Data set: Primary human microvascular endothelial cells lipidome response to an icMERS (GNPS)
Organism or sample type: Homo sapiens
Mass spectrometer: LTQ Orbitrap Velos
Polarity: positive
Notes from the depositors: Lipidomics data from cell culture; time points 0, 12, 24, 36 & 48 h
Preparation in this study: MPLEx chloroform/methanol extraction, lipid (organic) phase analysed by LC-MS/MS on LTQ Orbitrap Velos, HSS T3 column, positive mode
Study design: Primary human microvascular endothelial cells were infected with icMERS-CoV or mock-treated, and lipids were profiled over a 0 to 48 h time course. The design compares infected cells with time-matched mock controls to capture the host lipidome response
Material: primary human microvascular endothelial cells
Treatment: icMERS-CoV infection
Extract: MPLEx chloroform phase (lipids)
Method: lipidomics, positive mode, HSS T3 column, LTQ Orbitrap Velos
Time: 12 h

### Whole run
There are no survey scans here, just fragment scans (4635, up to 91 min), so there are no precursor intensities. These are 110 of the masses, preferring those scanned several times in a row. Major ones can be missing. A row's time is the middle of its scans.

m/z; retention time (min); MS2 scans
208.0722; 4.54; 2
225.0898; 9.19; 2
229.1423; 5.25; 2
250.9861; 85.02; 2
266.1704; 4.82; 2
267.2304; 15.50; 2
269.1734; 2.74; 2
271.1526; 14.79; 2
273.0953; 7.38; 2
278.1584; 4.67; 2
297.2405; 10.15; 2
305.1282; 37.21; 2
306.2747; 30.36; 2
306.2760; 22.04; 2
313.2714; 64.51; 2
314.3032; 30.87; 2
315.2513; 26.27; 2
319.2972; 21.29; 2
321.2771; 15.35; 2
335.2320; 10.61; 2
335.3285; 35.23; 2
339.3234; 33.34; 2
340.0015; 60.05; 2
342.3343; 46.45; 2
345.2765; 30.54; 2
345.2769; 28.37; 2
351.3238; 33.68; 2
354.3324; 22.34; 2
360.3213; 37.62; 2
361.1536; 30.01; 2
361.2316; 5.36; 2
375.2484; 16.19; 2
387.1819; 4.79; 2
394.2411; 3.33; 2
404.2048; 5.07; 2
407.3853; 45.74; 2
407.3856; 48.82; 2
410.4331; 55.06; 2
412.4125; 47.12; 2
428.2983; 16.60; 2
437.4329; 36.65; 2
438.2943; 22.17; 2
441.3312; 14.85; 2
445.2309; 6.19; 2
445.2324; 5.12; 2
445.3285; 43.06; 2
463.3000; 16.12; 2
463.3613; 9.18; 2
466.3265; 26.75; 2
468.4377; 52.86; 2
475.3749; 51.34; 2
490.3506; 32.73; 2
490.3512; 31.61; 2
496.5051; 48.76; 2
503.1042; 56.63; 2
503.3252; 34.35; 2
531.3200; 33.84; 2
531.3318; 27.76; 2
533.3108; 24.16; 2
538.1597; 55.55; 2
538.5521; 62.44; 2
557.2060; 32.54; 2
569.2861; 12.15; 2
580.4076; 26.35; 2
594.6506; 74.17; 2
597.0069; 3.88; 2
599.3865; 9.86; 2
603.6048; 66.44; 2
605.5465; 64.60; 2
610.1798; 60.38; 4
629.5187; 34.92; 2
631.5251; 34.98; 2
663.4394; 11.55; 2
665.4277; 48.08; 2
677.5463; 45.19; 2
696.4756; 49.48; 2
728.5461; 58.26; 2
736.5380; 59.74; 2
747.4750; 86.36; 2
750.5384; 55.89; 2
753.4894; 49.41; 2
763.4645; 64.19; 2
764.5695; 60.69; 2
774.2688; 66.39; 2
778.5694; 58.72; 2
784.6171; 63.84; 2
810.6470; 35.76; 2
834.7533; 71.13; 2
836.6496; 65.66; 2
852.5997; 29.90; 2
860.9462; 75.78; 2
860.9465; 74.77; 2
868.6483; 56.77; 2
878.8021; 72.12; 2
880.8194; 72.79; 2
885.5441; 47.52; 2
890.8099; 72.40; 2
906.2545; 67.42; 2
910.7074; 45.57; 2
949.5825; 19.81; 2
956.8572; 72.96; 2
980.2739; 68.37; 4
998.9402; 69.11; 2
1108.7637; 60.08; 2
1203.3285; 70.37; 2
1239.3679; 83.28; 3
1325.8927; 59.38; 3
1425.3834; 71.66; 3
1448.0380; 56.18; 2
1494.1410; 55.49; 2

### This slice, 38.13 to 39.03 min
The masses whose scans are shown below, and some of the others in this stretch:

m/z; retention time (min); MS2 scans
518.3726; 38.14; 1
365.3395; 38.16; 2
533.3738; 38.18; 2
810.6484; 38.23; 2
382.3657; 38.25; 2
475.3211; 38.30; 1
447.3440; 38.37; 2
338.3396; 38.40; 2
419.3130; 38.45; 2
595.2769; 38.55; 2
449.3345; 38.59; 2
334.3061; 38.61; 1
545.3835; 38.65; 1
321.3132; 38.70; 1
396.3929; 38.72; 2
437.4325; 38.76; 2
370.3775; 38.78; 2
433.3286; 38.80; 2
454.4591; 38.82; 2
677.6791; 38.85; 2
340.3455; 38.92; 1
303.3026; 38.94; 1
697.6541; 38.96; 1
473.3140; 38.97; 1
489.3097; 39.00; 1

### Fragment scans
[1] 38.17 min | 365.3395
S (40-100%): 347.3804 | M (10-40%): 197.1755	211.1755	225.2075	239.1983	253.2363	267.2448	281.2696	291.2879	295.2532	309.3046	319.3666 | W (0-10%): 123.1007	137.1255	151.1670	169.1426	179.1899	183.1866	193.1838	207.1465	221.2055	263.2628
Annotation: Ion formula C24H45O2+; adduct and structure open. This scan alone may not settle the call. Some main peaks are unassigned, so the spectrum may be mixed.

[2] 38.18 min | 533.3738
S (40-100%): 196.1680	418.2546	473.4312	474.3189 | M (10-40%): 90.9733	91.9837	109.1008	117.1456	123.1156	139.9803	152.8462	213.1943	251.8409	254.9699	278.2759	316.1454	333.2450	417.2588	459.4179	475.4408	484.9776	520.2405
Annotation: By mass alone: 123.1156 C9H15+, 109.1008 C8H13+. No confident formula. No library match.

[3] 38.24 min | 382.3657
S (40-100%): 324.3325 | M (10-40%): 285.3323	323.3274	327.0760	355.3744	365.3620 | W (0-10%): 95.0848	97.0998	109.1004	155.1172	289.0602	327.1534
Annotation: Ion formula C24H48NO2+; adduct and structure open. This scan alone may not settle the call. Some main peaks are unassigned, so the spectrum may be mixed.

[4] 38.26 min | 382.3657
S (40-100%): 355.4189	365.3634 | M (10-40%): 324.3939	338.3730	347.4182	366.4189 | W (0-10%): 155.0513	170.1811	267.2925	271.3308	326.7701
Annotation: Ion formula probably C24H48NO2+. Some main peaks are unassigned, so the spectrum may be mixed.

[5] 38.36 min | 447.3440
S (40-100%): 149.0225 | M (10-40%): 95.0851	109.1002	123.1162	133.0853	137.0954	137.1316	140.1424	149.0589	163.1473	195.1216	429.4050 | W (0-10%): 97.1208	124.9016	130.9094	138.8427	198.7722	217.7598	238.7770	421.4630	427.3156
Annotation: Likely formula C28H46O4 ([M+H]+, ion C28H47O4+).
Structure candidates for C28H46O4 [M+H]+, most likely first:
Didecyl phthalate, CCCCCCCCCCOC(=O)c1ccccc1C(=O)OCCCCCCCCCC (8%)
bis(2-propylheptyl) benzene-1,2-dicarboxylate, CCCCCC(CCC)COC(=O)c1ccccc1C(=O)OCC(CCC)CCCCC (6%)
not listed (86%)
Fragment ions:
163.1473 = C12H19+
149.0589 = C9H9O2+
149.0225 = C8H5O3+
137.1316 = C10H17+
137.0954 = C9H13O+
123.1162 = C9H15+
109.1002 = C8H13+
95.0851 = C7H11+

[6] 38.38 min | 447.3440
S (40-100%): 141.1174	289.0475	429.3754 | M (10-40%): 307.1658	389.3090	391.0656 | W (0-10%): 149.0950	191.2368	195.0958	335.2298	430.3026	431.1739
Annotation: Ion formula probably C28H47O4+. Some main peaks are unassigned, so the spectrum may be mixed.

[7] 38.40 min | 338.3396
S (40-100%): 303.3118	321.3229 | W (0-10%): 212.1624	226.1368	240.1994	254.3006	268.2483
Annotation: Ion formula probably C22H44NO+. This scan alone may not settle the call. Some main peaks are unassigned, so the spectrum may be mixed.

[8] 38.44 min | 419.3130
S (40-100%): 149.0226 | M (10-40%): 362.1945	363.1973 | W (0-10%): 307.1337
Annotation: Likely formula C26H42O4 ([M+H]+, ion C26H43O4+).
Structure candidates for C26H42O4 [M+H]+, most likely first:
2-(16-methylheptadecoxycarbonyl)benzoic acid, CC(C)CCCCCCCCCCCCCCCOC(=O)c1ccccc1C(=O)O (6%)
Diisononyl phthalate, CC(C)CCCCCCOC(=O)c1ccccc1C(=O)OCCCCCCC(C)C (4%)
2-octadecoxycarbonylbenzoic acid, CCCCCCCCCCCCCCCCCCOC(=O)c1ccccc1C(=O)O (3%)
not listed (87%)
Fragment ions:
149.0226 = C8H5O3+

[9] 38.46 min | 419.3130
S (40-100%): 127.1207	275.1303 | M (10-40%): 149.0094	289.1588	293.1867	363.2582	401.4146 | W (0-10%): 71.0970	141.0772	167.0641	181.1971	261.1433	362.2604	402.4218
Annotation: Ion formula probably C26H43O4+. This scan alone may not settle the call. Some main peaks are unassigned, so the spectrum may be mixed.

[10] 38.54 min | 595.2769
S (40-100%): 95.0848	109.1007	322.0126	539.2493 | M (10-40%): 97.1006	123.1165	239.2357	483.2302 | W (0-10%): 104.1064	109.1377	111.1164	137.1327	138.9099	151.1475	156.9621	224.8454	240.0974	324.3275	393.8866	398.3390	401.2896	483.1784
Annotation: By mass alone: 151.1475 C11H19+, 123.1165 C9H15+, 111.1164 C8H15+, 109.1007 C8H13+, 104.1064 C5H14NO+, 97.1006 C7H13+, 95.0848 C7H11+. Tentative formulas, best first: C36H39N2O6+, score 0.18. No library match.

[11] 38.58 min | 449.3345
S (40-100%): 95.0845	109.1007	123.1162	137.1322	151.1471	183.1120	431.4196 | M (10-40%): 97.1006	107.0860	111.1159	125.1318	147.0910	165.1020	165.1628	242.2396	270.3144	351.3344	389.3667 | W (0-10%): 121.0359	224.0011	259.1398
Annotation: Tentative formulas, best first: C26H45N2O4+, score 0.59. If right, neutral C26H44N2O4, [M+H]+. If C26H45N2O4+: fragment formulas: 351.3344 C22H43N2O+, 270.3144 C18H40N+, 183.1120 C9H15N2O2+, 165.1628 C12H21+, 165.1020 C9H13N2O+, 151.1471 C11H19+, 147.0910 C9H11N2+, 137.1322 C10H17+, 125.1318 C9H17+, 123.1162 C9H15+, 111.1159 C8H15+, 109.1007 C8H13+, 107.0860 C8H11+, 97.1006 C7H13+, 95.0845 C7H11+. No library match.

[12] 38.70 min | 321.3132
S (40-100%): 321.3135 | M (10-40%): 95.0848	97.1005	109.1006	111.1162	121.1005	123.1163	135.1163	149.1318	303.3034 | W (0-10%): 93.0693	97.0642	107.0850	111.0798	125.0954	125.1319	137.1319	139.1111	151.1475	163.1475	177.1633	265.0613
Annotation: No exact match. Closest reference: Lactobacillic acid, CCCCCCC1CC1CCCCCCCCCC(=O)O ([M+H-H2O]+ 279.2682), shifted by +42.0470 (+C3H6). Ion formula C22H41O+.
Fragment ions:
321.3135 = C22H41O+ precursor
303.3034 = C22H39+ (loss of H2O)
177.1633 = C13H21+
163.1475 = C12H19+
151.1475 = C11H19+
149.1318 = C11H17+
139.1111 = C9H15O+
137.1319 = C10H17+
135.1163 = C10H15+
125.1319 = C9H17+
125.0954 = C8H13O+
123.1163 = C9H15+
121.1005 = C9H13+
111.1162 = C8H15+
111.0798 = C7H11O+
109.1006 = C8H13+
107.0850 = C8H11+
97.1005 = C7H13+
97.0642 = C6H9O+
95.0848 = C7H11+
93.0693 = C7H9+

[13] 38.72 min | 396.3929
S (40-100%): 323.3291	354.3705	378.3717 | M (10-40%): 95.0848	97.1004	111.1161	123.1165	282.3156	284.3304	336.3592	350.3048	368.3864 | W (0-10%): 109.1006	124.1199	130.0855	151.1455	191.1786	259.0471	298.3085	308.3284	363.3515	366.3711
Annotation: By mass alone: 130.0855 C6H12NO2+, 123.1165 C9H15+, 111.1161 C8H15+, 109.1006 C8H13+, 97.1004 C7H13+, 95.0848 C7H11+. No confident formula. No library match.

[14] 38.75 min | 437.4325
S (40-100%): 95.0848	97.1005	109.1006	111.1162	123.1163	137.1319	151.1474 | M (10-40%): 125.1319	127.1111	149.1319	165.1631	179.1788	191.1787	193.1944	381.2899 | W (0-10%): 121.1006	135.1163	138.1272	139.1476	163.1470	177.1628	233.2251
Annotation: Likely formula C29H56O2 ([M+H]+, ion C29H57O2+).
Fragment ions:
233.2251 = C17H29+
193.1944 = C14H25+
191.1787 = C14H23+
179.1788 = C13H23+
177.1628 = C13H21+
165.1631 = C12H21+
163.1470 = C12H19+
151.1474 = C11H19+
149.1319 = C11H17+
139.1476 = C10H19+
137.1319 = C10H17+
135.1163 = C10H15+
127.1111 = C8H15O+
125.1319 = C9H17+
123.1163 = C9H15+
121.1006 = C9H13+
111.1162 = C8H15+
109.1006 = C8H13+
97.1005 = C7H13+
95.0848 = C7H11+

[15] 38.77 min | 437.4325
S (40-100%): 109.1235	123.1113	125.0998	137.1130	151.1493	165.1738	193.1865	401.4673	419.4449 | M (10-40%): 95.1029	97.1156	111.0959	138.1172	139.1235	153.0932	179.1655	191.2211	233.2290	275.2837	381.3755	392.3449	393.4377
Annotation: Ion formula C29H57O2+; adduct and structure open. This scan alone may not settle the call. Some main peaks are unassigned, so the spectrum may be mixed.

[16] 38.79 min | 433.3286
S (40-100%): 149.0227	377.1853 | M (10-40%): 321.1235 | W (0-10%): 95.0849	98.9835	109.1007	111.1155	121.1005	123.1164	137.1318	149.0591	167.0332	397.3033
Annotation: Likely formula C27H44O4 ([M+H]+, ion C27H45O4+).
Fragment ions:
167.0332 = C8H7O4+
149.0591 = C9H9O2+
149.0227 = C8H5O3+
137.1318 = C10H17+
123.1164 = C9H15+
121.1005 = C9H13+
111.1155 = C8H15+
109.1007 = C8H13+
95.0849 = C7H11+

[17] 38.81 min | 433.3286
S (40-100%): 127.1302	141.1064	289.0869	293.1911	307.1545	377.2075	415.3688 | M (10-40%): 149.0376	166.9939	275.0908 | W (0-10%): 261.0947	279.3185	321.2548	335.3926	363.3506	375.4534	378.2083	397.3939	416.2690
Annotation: Ion formula probably C27H45O4+. This scan alone may not settle the call. Some main peaks are unassigned, so the spectrum may be mixed.

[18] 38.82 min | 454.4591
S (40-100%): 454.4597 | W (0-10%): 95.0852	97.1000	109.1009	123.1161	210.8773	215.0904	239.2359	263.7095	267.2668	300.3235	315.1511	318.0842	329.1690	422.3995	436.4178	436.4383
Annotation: Ion formula probably C29H60NO2+.

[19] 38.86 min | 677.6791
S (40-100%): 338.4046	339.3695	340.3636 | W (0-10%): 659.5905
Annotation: Ion formula probably C44H87N2O2+. The selected precursor is its M+2 isotope peak.

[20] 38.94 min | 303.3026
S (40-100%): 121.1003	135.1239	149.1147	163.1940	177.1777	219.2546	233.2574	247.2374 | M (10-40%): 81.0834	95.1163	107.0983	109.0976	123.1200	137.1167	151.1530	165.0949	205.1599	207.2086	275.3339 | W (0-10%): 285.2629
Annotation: Ion formula probably C22H39+. This scan alone may not settle the call. Some main peaks are unassigned, so the spectrum may be mixed.

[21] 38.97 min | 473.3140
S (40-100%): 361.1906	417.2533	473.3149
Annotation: Likely formula C29H45O3P ([M+H]+, ion C29H46O3P+).
Fragment ions:
473.3149 = C29H46O3P+ precursor
417.2533 = C25H38O3P+ (loss of C4H8)
361.1906 = C21H30O3P+

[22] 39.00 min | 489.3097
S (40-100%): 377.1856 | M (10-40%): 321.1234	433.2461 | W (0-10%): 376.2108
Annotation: Likely formula C29H45O4P ([M+H]+, ion C29H46O4P+).
Structure candidates for C29H45O4P [M+H]+, most likely first:
bis(2,4-ditert-butylphenyl) methyl phosphate, COP(=O)(Oc1ccc(C(C)(C)C)cc1C(C)(C)C)Oc1ccc(C(C)(C)C)cc1C(C)(C)C (37%)
not listed (63%)
Fragment ions:
377.1856 = C21H30O4P+
321.1234 = C17H22O4P+

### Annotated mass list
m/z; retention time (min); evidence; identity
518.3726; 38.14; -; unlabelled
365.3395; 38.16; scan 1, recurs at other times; probably C24H45O2+ (the spectrum may be mixed) (perhaps background, or a peak's tail)
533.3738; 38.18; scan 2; unlabelled
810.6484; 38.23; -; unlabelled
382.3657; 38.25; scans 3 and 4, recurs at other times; probably C24H48NO2+ (the spectrum may be mixed) (perhaps background, or a peak's tail)
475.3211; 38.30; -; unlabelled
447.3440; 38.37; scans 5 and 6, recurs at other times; probably C28H46O4 [M+H]+ (perhaps background, or a peak's tail)
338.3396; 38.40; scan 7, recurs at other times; tentatively C22H44NO+ (the spectrum may be mixed) (perhaps background, or a peak's tail)
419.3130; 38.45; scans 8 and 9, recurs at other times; probably C26H42O4 [M+H]+ (perhaps background, or a peak's tail)
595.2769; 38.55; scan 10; unlabelled
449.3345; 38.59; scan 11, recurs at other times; unlabelled (perhaps background, or a peak's tail)
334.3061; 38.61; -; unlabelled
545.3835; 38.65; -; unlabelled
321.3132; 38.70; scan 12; C22H41O+
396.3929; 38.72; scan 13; unlabelled
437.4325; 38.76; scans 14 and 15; probably C29H56O2 [M+H]+
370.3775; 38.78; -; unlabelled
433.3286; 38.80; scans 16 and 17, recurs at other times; probably C27H44O4 [M+H]+ (perhaps background, or a peak's tail)
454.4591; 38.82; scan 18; tentatively C29H60NO2+
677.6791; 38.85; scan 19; perhaps an isotope peak of C44H87N2O2+
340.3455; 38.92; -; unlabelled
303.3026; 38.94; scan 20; tentatively C22H39+ (the spectrum may be mixed)
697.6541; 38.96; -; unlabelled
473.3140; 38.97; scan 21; probably C29H45O3P [M+H]+
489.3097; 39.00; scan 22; probably C29H45O4P [M+H]+